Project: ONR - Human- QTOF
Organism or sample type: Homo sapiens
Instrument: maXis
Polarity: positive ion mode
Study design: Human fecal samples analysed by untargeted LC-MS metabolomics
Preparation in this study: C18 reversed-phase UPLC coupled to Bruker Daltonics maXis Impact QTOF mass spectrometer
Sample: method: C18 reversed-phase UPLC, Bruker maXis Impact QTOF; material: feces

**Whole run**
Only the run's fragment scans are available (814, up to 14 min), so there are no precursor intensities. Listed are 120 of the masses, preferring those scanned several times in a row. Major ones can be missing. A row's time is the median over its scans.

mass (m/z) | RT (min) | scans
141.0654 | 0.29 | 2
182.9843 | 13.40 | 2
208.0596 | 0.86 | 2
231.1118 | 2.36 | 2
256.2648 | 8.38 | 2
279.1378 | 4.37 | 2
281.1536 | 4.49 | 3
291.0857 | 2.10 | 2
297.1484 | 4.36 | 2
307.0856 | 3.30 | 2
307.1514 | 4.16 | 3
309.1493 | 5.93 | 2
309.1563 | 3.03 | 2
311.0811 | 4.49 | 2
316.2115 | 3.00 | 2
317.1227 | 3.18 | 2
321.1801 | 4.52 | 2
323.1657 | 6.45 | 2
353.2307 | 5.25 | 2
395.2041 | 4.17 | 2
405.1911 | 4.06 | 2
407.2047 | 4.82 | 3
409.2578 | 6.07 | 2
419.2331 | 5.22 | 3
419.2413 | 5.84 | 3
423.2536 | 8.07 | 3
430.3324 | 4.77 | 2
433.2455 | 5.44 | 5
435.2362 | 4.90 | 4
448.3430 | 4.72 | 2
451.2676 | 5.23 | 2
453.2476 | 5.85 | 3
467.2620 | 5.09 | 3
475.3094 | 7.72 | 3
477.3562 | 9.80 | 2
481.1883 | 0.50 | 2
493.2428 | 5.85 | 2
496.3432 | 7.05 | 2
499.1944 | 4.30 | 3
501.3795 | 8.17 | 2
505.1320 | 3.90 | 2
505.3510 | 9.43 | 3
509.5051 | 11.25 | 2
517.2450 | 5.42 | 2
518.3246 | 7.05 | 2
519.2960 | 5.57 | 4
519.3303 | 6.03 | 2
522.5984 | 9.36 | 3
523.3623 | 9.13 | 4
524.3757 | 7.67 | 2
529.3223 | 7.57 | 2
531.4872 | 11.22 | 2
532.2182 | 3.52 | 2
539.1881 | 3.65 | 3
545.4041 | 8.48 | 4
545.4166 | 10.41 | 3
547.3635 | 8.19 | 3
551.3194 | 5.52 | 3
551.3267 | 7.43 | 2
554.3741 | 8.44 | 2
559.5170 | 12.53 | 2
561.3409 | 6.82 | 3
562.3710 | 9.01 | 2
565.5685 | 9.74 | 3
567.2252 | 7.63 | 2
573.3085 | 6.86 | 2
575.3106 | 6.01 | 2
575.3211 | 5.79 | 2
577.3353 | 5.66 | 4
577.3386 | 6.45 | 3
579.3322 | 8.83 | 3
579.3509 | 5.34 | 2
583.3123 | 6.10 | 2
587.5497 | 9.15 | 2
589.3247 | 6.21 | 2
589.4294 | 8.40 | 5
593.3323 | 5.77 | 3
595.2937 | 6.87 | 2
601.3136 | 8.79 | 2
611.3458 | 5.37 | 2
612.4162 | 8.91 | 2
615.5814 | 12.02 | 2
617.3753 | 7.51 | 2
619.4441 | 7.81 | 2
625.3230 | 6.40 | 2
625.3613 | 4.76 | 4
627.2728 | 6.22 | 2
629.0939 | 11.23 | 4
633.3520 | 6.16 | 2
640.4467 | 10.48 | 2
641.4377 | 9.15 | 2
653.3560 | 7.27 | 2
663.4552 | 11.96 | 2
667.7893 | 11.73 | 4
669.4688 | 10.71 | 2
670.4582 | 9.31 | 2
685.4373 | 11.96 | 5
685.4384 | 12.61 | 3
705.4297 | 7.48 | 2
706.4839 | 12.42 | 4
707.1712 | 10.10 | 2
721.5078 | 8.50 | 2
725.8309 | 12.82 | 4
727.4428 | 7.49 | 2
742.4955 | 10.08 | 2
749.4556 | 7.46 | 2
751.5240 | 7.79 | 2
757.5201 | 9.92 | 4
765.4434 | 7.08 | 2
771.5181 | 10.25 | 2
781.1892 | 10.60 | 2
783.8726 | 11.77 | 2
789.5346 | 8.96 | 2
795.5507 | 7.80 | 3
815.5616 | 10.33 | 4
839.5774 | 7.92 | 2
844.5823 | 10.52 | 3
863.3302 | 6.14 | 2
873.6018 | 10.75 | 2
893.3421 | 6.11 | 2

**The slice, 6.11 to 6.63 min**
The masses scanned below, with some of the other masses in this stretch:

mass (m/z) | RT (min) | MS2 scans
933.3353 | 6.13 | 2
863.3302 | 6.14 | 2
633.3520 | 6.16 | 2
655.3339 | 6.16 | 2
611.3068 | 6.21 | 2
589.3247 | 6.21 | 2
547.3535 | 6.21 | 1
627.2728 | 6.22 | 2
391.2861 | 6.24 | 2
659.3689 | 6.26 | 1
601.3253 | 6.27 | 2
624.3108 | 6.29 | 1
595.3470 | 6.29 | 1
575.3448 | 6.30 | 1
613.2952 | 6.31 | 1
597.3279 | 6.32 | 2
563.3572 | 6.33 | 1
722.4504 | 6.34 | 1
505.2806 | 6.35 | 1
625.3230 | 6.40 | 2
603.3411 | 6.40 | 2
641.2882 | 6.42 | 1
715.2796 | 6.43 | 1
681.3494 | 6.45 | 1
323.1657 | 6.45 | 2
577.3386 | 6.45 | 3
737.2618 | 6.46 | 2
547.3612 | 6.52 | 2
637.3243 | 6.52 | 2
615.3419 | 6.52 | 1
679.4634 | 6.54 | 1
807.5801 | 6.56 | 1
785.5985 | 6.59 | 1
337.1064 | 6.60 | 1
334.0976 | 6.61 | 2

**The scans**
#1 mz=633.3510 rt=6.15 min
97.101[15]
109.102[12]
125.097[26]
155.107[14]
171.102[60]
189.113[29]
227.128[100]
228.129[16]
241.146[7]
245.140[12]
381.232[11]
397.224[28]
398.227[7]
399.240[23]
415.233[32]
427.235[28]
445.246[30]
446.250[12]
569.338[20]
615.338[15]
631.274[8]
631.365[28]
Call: Ion formula probably C31H53O13+.
Annotated peaks:
- 97.101 C7H13+
- 109.102 C8H13+
- 125.097 C8H13O+
- 155.107 C9H15O2+
- 171.102 C9H15O3+
- 189.113 C9H17O4+
- 227.128 C12H19O4+
- 241.146 C13H21O4+
- 245.140 C12H21O5+
- 397.224 C21H33O7+
- 399.240 C21H35O7+
- 415.233 C21H35O8+
- 427.235 C22H35O8+
- 445.246 C22H37O9+
- 569.338 C30H49O10+ (CH2O2 + H2O lost)
- 615.338 C31H51O12+ (H2O lost)

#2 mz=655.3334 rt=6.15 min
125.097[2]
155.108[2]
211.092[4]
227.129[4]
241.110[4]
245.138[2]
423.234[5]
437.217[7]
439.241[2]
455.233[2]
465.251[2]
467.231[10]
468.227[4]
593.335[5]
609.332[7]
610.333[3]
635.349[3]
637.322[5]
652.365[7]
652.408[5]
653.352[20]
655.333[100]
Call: Ion formula probably C31H52NaO13+. Estimated probability 0.56.
Annotated peaks:
- 125.097 C8H13O+
- 155.108 C9H15O2+
- 211.092 C9H16NaO4+
- 227.129 C12H19O4+
- 241.110 C12H17O5+
- 455.233 C23H35O9+
- 467.231 C24H35O9+
- 593.335 C30H50NaO10+ (CH2O3 lost)
- 609.332 C30H50NaO11+ (CH2O2 lost)
- 637.322 C31H50NaO12+ (H2O lost)
- 655.333 C31H52NaO13+ precursor

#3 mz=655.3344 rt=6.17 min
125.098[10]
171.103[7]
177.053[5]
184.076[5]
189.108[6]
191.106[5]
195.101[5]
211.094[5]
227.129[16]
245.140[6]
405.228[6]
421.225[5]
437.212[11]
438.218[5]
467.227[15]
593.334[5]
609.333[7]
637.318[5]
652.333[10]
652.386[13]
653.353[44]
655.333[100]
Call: Ion formula probably C31H52NaO13+. Another ion of the same compound would help confirm this. Estimated probability 0.72.
Annotated peaks:
- 125.098 C8H13O+
- 171.103 C9H15O3+
- 211.094 C9H16NaO4+
- 227.129 C12H19O4+
- 245.140 C12H21O5+
- 421.225 C23H33O7+
- 437.212 C21H34NaO8+
- 593.334 C30H50NaO10+ (CH2O3 lost)
- 637.318 C31H50NaO12+ (H2O lost)
- 655.333 C31H52NaO13+ precursor

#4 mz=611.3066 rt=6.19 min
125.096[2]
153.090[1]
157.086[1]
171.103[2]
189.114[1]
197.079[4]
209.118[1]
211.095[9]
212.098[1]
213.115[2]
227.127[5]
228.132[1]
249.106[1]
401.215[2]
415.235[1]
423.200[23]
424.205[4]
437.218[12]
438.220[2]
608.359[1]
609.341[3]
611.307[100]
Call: Ion formula probably C29H48NaO12+.
Annotated peaks:
- 125.096 C8H13O+
- 171.103 C9H15O3+
- 189.114 C9H17O4+
- 611.307 C29H48NaO12+ precursor

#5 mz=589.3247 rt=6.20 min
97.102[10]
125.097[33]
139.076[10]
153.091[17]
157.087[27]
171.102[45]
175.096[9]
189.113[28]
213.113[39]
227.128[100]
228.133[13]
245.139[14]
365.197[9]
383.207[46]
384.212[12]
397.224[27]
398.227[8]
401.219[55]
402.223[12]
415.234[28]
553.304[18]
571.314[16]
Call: Ion formula probably C29H49O12+.
Annotated peaks:
- 97.102 C7H13+
- 125.097 C8H13O+
- 139.076 C8H11O2+
- 153.091 C9H13O2+
- 157.087 C8H13O3+
- 171.102 C9H15O3+
- 175.096 C8H15O4+
- 189.113 C9H17O4+
- 213.113 C11H17O4+
- 227.128 C12H19O4+
- 245.139 C12H21O5+
- 365.197 C20H29O6+
- 383.207 C20H31O7+
- 397.224 C21H33O7+
- 401.219 C20H33O8+
- 415.234 C21H35O8+
- 553.304 C29H45O10+ (2 H2O lost)
- 571.314 C29H47O11+ (H2O lost)

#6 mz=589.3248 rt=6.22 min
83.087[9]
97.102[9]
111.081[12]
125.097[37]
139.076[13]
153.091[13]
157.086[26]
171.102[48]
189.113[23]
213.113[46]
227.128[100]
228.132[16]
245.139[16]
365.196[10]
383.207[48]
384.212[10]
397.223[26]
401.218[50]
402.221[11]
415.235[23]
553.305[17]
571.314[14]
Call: Ion formula probably C29H49O12+.
Annotated peaks:
- 83.087 C6H11+
- 97.102 C7H13+
- 111.081 C7H11O+
- 125.097 C8H13O+
- 139.076 C8H11O2+
- 153.091 C9H13O2+
- 157.086 C8H13O3+
- 171.102 C9H15O3+
- 189.113 C9H17O4+
- 213.113 C11H17O4+
- 227.128 C12H19O4+
- 245.139 C12H21O5+
- 365.196 C20H29O6+
- 383.207 C20H31O7+
- 397.223 C21H33O7+
- 401.218 C20H33O8+
- 415.235 C21H35O8+
- 553.305 C29H45O10+ (2 H2O lost)
- 571.314 C29H47O11+ (H2O lost)

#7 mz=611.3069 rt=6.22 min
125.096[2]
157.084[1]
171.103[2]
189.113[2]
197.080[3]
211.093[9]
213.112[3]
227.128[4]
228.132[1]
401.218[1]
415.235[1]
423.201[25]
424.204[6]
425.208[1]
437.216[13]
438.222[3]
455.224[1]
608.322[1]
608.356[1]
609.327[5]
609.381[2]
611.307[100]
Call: Ion formula probably C29H48NaO12+.
Annotated peaks:
- 125.096 C8H13O+
- 171.103 C9H15O3+
- 189.113 C9H17O4+
- 211.093 C9H16NaO4+
- 213.112 C11H17O4+
- 611.307 C29H48NaO12+ precursor

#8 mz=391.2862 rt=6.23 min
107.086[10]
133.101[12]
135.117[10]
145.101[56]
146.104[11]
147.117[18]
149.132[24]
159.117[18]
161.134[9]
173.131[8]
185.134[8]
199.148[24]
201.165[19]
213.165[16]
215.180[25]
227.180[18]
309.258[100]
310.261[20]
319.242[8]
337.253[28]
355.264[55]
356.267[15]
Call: [M+H]+ of C24H38O4; best candidate, uncertain: 12-Ketolithocholic acid, CC(CCC(=O)O)C1CCC2C3CCC4CC(O)CCC4(C)C3CC(=O)C12C. Estimated probability 0.56. Class: Steroids and steroid derivatives.
Annotated peaks:
- 107.086 C8H11+
- 133.101 C10H13+
- 135.117 C10H15+
- 145.101 C11H13+
- 147.117 C11H15+
- 149.132 C11H17+
- 159.117 C12H15+
- 161.134 C12H17+
- 173.131 C13H17+
- 185.134 C14H17+
- 199.148 C15H19+
- 201.165 C15H21+
- 213.165 C16H21+
- 215.180 C16H23+
- 227.180 C17H23+
- 309.258 C23H33+
- 319.242 C24H31+
- 337.253 C24H33O+ (3 H2O lost)
- 355.264 C24H35O2+ (2 H2O lost)
Chance of each structure for C24H38O4 [M+H]+:
- 12-Ketolithocholic acid, CC(CCC(=O)O)C1CCC2C3CCC4CC(O)CCC4(C)C3CC(=O)C12C (56%)
- CC(CC(O)C(=O)O)C1CCC2C3CCC4CCCCC4(C)C3CC(=O)C12C (5%)
- 7beta-Hydroxy-12-oxo-5beta-cholan-24-oic Acid, CC(CCC(=O)O)C1CCC2C3C(O)CC4CCCCC4(C)C3CC(=O)C12C (4%)
- something else (35%)

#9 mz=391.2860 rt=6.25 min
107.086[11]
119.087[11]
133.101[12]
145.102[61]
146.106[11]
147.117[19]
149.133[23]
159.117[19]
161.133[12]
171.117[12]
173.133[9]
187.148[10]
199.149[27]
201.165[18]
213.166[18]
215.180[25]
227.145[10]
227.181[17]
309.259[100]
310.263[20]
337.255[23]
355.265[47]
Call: [M+H]+ of C24H38O4; best candidate, uncertain: 12-Ketolithocholic acid, CC(CCC(=O)O)C1CCC2C3CCC4CC(O)CCC4(C)C3CC(=O)C12C. Estimated probability 0.56. Class: Steroids and steroid derivatives.
Annotated peaks:
- 107.086 C8H11+
- 119.087 C9H11+
- 133.101 C10H13+
- 145.102 C11H13+
- 147.117 C11H15+
- 149.133 C11H17+
- 159.117 C12H15+
- 161.133 C12H17+
- 171.117 C13H15+
- 173.133 C13H17+
- 187.148 C14H19+
- 199.149 C15H19+
- 201.165 C15H21+
- 213.166 C16H21+
- 215.180 C16H23+
- 227.181 C17H23+
- 309.259 C23H33+
- 337.255 C24H33O+ (3 H2O lost)
- 355.265 C24H35O2+ (2 H2O lost)
Chance of each structure for C24H38O4 [M+H]+:
- 12-Ketolithocholic acid, CC(CCC(=O)O)C1CCC2C3CCC4CC(O)CCC4(C)C3CC(=O)C12C (56%)
- CC(CC(O)C(=O)O)C1CCC2C3CCC4CCCCC4(C)C3CC(=O)C12C (5%)
- 7beta-Hydroxy-12-oxo-5beta-cholan-24-oic Acid, CC(CCC(=O)O)C1CCC2C3C(O)CC4CCCCC4(C)C3CC(=O)C12C (4%)
- something else (35%)

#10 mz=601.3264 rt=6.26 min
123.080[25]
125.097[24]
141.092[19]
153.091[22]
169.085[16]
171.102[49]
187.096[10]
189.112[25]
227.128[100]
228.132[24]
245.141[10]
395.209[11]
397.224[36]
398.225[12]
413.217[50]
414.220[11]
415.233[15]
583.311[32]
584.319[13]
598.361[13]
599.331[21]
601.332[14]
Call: Ion formula probably C30H49O12+. Estimated probability 0.58.
Annotated peaks:
- 123.080 C8H11O+
- 125.097 C8H13O+
- 141.092 C8H13O2+
- 153.091 C9H13O2+
- 169.085 C9H13O3+
- 171.102 C9H15O3+
- 187.096 C9H15O4+
- 189.112 C9H17O4+
- 227.128 C12H19O4+
- 245.141 C12H21O5+
- 395.209 C21H31O7+
- 397.224 C21H33O7+
- 413.217 C21H33O8+
- 415.233 C21H35O8+
- 583.311 C30H47O11+ (H2O lost)

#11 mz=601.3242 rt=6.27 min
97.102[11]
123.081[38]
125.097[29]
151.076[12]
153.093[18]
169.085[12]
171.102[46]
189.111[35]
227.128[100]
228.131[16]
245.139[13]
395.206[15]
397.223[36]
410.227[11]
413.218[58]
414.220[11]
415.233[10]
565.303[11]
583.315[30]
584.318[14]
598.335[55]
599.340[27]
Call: Ion formula probably C30H49O12+. Estimated probability 0.58.
Annotated peaks:
- 97.102 C7H13+
- 123.081 C8H11O+
- 125.097 C8H13O+
- 151.076 C9H11O2+
- 153.093 C9H13O2+
- 169.085 C9H13O3+
- 171.102 C9H15O3+
- 189.111 C9H17O4+
- 227.128 C12H19O4+
- 245.139 C12H21O5+
- 395.206 C21H31O7+
- 397.223 C21H33O7+
- 413.218 C21H33O8+
- 415.233 C21H35O8+
- 565.303 C30H45O10+ (2 H2O lost)
- 583.315 C30H47O11+ (H2O lost)

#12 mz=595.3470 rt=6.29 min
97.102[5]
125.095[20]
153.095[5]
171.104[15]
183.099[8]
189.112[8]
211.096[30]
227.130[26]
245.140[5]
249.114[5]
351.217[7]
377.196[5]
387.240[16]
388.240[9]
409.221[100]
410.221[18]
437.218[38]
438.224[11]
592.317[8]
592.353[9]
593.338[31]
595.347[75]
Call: Ion formula probably C30H52NaO10+.
Annotated peaks:
- 97.102 C7H13+
- 183.099 C8H16NaO3+
- 189.112 C9H17O4+
- 227.130 C12H19O4+
- 245.140 C12H21O5+
- 249.114 C14H17O4+
- 377.196 C19H30NaO6+
- 387.240 C20H35O7+
- 437.218 C21H34NaO8+
- 595.347 C30H52NaO10+ precursor

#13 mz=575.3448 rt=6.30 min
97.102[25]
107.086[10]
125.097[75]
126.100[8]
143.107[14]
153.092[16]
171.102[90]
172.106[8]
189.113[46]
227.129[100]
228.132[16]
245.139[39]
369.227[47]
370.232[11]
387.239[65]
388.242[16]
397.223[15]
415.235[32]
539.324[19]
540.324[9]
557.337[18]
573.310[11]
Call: Ion formula probably C29H51O11+.
Annotated peaks:
- 97.102 C7H13+
- 107.086 C8H11+
- 125.097 C8H13O+
- 143.107 C8H15O2+
- 153.092 C9H13O2+
- 171.102 C9H15O3+
- 189.113 C9H17O4+
- 227.129 C12H19O4+
- 245.139 C12H21O5+
- 369.227 C20H33O6+
- 387.239 C20H35O7+
- 397.223 C21H33O7+
- 415.235 C21H35O8+
- 539.324 C29H47O9+ (2 H2O lost)
- 557.337 C29H49O10+ (H2O lost)

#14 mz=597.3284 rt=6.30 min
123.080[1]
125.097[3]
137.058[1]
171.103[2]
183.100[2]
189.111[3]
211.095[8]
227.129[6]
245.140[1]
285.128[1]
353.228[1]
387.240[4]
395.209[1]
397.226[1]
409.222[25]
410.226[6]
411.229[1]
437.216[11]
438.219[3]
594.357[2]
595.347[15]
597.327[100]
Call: Ion formula probably C29H50NaO11+.
Annotated peaks:
- 125.097 C8H13O+
- 171.103 C9H15O3+
- 189.111 C9H17O4+
- 227.129 C12H19O4+
- 397.226 C21H33O7+
- 437.216 C21H34NaO8+
- 597.327 C29H50NaO11+ precursor

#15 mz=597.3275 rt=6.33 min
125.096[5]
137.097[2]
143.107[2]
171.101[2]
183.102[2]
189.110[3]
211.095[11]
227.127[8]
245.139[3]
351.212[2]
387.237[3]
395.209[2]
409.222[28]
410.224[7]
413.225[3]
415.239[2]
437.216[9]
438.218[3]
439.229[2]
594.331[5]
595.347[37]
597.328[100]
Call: The ion is C29H50NaO11+. Estimated probability 0.98.
Annotated peaks:
- 125.096 C8H13O+
- 137.097 C9H13O+
- 143.107 C8H15O2+
- 183.102 C10H15O3+
- 189.110 C9H17O4+
- 245.139 C12H21O5+
- 351.212 C18H32NaO5+
- 437.216 C21H34NaO8+
- 597.328 C29H50NaO11+ precursor

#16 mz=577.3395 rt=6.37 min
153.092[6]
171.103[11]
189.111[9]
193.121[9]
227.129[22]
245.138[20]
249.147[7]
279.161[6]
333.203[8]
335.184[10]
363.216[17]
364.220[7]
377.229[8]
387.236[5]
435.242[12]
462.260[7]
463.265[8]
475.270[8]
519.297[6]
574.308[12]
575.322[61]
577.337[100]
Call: Ion formula probably C30H50NaO9+. Another ion of the same compound would help confirm this. Estimated probability 0.75.
Annotated peaks:
- 153.092 C9H13O2+
- 171.103 C9H15O3+
- 189.111 C9H17O4+
- 227.129 C12H19O4+
- 279.161 C16H23O4+
- 435.242 C24H35O7+
- 577.337 C30H50NaO9+ precursor

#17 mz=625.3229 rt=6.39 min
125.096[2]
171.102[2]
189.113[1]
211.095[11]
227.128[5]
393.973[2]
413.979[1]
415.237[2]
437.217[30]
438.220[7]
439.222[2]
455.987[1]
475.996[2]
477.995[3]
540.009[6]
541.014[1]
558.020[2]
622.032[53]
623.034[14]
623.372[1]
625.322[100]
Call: Ion formula probably C30H50NaO12+. A better scan would help confirm this.

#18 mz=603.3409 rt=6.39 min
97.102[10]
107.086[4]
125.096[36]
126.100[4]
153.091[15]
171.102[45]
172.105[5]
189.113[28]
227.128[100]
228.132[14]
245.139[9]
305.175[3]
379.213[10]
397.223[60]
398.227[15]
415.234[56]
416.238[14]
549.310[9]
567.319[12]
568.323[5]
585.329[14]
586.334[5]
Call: Ion formula probably C30H51O12+.
Annotated peaks:
- 97.102 C7H13+
- 125.096 C8H13O+
- 153.091 C9H13O2+
- 171.102 C9H15O3+
- 189.113 C9H17O4+
- 227.128 C12H19O4+
- 245.139 C12H21O5+
- 379.213 C21H31O6+
- 397.223 C21H33O7+
- 415.234 C21H35O8+
- 549.310 C30H45O9+ (3 H2O lost)
- 567.319 C30H47O10+ (2 H2O lost)
- 585.329 C30H49O11+ (H2O lost)

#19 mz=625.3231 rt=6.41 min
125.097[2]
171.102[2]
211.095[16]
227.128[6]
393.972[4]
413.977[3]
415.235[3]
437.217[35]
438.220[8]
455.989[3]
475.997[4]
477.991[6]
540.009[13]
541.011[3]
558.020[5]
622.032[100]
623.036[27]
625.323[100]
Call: Ion formula probably C30H50NaO12+. A better scan would help confirm this.

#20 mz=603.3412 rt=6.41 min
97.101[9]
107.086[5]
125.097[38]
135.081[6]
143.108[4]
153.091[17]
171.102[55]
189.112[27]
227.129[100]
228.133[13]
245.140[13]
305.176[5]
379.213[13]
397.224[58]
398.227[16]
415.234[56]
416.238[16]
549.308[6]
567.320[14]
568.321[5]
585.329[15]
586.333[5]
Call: Ion formula probably C30H51O12+.
Annotated peaks:
- 97.101 C7H13+
- 107.086 C8H11+
- 125.097 C8H13O+
- 135.081 C9H11O+
- 153.091 C9H13O2+
- 171.102 C9H15O3+
- 189.112 C9H17O4+
- 227.129 C12H19O4+
- 245.140 C12H21O5+
- 305.176 C18H25O4+
- 379.213 C21H31O6+
- 397.224 C21H33O7+
- 415.234 C21H35O8+
- 549.308 C30H45O9+ (3 H2O lost)
- 567.320 C30H47O10+ (2 H2O lost)
- 585.329 C30H49O11+ (H2O lost)

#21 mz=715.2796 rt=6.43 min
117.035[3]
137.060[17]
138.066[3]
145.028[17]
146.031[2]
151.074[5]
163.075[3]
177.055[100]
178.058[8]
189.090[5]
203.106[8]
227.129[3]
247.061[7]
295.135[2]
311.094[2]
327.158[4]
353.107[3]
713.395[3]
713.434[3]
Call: Ion formula probably C40H43O12+. A better scan would help confirm this. Estimated probability 0.62.
Annotated peaks:
- 137.060 C8H9O2+
- 145.028 C9H5O2+
- 151.074 C9H11O2+
- 177.055 C10H9O3+
- 189.090 C12H13O2+
- 203.106 C13H15O2+
- 247.061 C13H11O5+
- 327.158 C20H23O4+
Chance of each structure for C40H42O12 [M+H]+:
- COc1cc(C=CC(=O)OCC(Cc2ccc(O)c(OC)c2)C(COC(=O)C=Cc2ccc(O)c(OC)c2)Cc2ccc(O)c(OC)c2)ccc1O (38%)
- something else (62%)

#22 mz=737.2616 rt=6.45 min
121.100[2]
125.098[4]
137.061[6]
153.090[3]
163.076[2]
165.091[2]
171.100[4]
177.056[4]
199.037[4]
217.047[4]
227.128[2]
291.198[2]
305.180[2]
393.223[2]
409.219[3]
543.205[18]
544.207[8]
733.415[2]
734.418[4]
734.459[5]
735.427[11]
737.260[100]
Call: Likely formula C40H42O12 ([M+Na]+, ion C40H42NaO12+). A better scan would help confirm this. Estimated probability 0.82.
Annotated peaks:
- 125.098 C8H13O+
- 137.061 C8H9O2+
- 163.076 C10H11O2+
- 165.091 C10H13O2+
- 177.056 C10H9O3+
- 227.128 C12H19O4+
- 291.198 C18H27O3+
- 737.260 C40H42NaO12+ precursor
Chance of each structure for C40H42O12 [M+Na]+:
- COc1cc(C=CC(=O)OCC(Cc2ccc(O)c(OC)c2)C(COC(=O)C=Cc2ccc(O)c(OC)c2)Cc2ccc(O)c(OC)c2)ccc1O (34%)
- COc1ccc(C=CC(=O)OCC(Cc2ccc(O)c(OC)c2)C(COC(=O)C=Cc2ccc(O)c(OC)c2)Cc2ccc(O)c(OC)c2)cc1O (14%)
- something else (52%)

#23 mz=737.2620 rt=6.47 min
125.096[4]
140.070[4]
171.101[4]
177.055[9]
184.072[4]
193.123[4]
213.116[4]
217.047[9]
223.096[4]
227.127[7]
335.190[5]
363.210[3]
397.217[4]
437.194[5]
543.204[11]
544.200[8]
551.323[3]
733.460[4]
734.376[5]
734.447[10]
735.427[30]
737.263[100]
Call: Likely formula C40H42O12 ([M+Na]+, ion C40H42NaO12+). A better scan would help confirm this. Estimated probability 0.84.
Annotated peaks:
- 177.055 C10H9O3+
- 193.123 C12H17O2+
- 217.047 C10H10NaO4+
- 737.263 C40H42NaO12+ precursor
Chance of each structure for C40H42O12 [M+Na]+:
- COc1cc(C=CC(=O)OCC(Cc2ccc(O)c(OC)c2)C(COC(=O)C=Cc2ccc(O)c(OC)c2)Cc2ccc(O)c(OC)c2)ccc1O (31%)
- COc1ccc(C=CC(=O)OCC(Cc2ccc(O)c(OC)c2)C(COC(=O)C=Cc2ccc(O)c(OC)c2)Cc2ccc(O)c(OC)c2)cc1O (11%)
- something else (58%)

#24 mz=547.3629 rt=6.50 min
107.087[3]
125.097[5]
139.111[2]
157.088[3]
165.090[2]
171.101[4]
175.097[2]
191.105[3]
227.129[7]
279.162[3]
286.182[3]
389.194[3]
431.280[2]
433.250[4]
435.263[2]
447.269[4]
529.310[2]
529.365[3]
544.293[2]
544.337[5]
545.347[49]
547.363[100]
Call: Ion formula probably C30H52NaO7+. A better scan would help confirm this.

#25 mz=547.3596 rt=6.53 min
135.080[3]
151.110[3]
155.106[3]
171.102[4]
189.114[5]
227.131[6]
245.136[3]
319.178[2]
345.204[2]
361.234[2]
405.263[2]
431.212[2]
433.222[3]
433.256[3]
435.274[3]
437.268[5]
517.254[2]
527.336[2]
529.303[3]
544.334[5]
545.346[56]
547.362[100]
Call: Ion formula probably C30H52NaO7+. A better scan would help confirm this.

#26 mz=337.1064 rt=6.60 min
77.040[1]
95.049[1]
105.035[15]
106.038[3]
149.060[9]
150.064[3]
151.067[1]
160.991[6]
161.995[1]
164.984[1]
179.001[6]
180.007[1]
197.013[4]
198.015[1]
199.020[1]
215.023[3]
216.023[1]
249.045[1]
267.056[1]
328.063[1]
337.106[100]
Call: Likely Diethylene glycol dibenzoate, O=C(OCCOCCOC(=O)c1ccccc1)c1ccccc1 (C18H18O5, [M+Na]+).

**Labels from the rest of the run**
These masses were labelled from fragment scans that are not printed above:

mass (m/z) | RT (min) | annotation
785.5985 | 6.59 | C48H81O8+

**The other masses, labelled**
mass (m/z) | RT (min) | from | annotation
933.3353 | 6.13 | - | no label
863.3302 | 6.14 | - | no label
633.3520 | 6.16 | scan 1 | tentatively C31H53O13+
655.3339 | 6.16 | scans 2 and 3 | tentatively C31H52NaO13+
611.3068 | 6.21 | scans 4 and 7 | tentatively C29H48NaO12+
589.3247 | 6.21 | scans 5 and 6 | tentatively C29H49O12+
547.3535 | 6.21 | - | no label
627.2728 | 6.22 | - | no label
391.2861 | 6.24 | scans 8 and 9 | tentatively 12-Ketolithocholic acid, C24H38O4 [M+H]+
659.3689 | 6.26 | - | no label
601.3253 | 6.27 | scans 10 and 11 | tentatively C30H49O12+
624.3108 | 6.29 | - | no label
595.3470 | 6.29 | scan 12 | tentatively C30H52NaO10+
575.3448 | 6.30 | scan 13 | tentatively C29H51O11+
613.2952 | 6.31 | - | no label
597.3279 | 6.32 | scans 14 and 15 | tentatively C29H50NaO11+
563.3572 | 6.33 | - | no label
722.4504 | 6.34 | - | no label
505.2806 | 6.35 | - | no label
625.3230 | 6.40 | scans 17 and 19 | tentatively C30H50NaO12+
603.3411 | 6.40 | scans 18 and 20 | tentatively C30H51O12+
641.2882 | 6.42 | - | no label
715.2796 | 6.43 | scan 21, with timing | probably [M+H]+ of the molecule that gives 737.2618 (C40H42O12)
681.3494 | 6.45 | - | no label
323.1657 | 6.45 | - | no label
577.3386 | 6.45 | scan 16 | tentatively C30H50NaO9+
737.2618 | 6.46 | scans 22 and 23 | probably C40H42O12 [M+Na]+
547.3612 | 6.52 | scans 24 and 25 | tentatively C30H52NaO7+
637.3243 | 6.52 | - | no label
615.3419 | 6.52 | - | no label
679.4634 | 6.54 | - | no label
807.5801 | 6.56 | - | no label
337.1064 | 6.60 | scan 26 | likely Diethylene glycol dibenzoate, C18H18O5 [M+Na]+, usually a lab contaminant
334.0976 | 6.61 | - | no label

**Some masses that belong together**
- At 6.46 min, 2 masses probably come from one molecule, C40H42O12: 737.2618 [M+Na]+ and 715.2796 [M+H]+.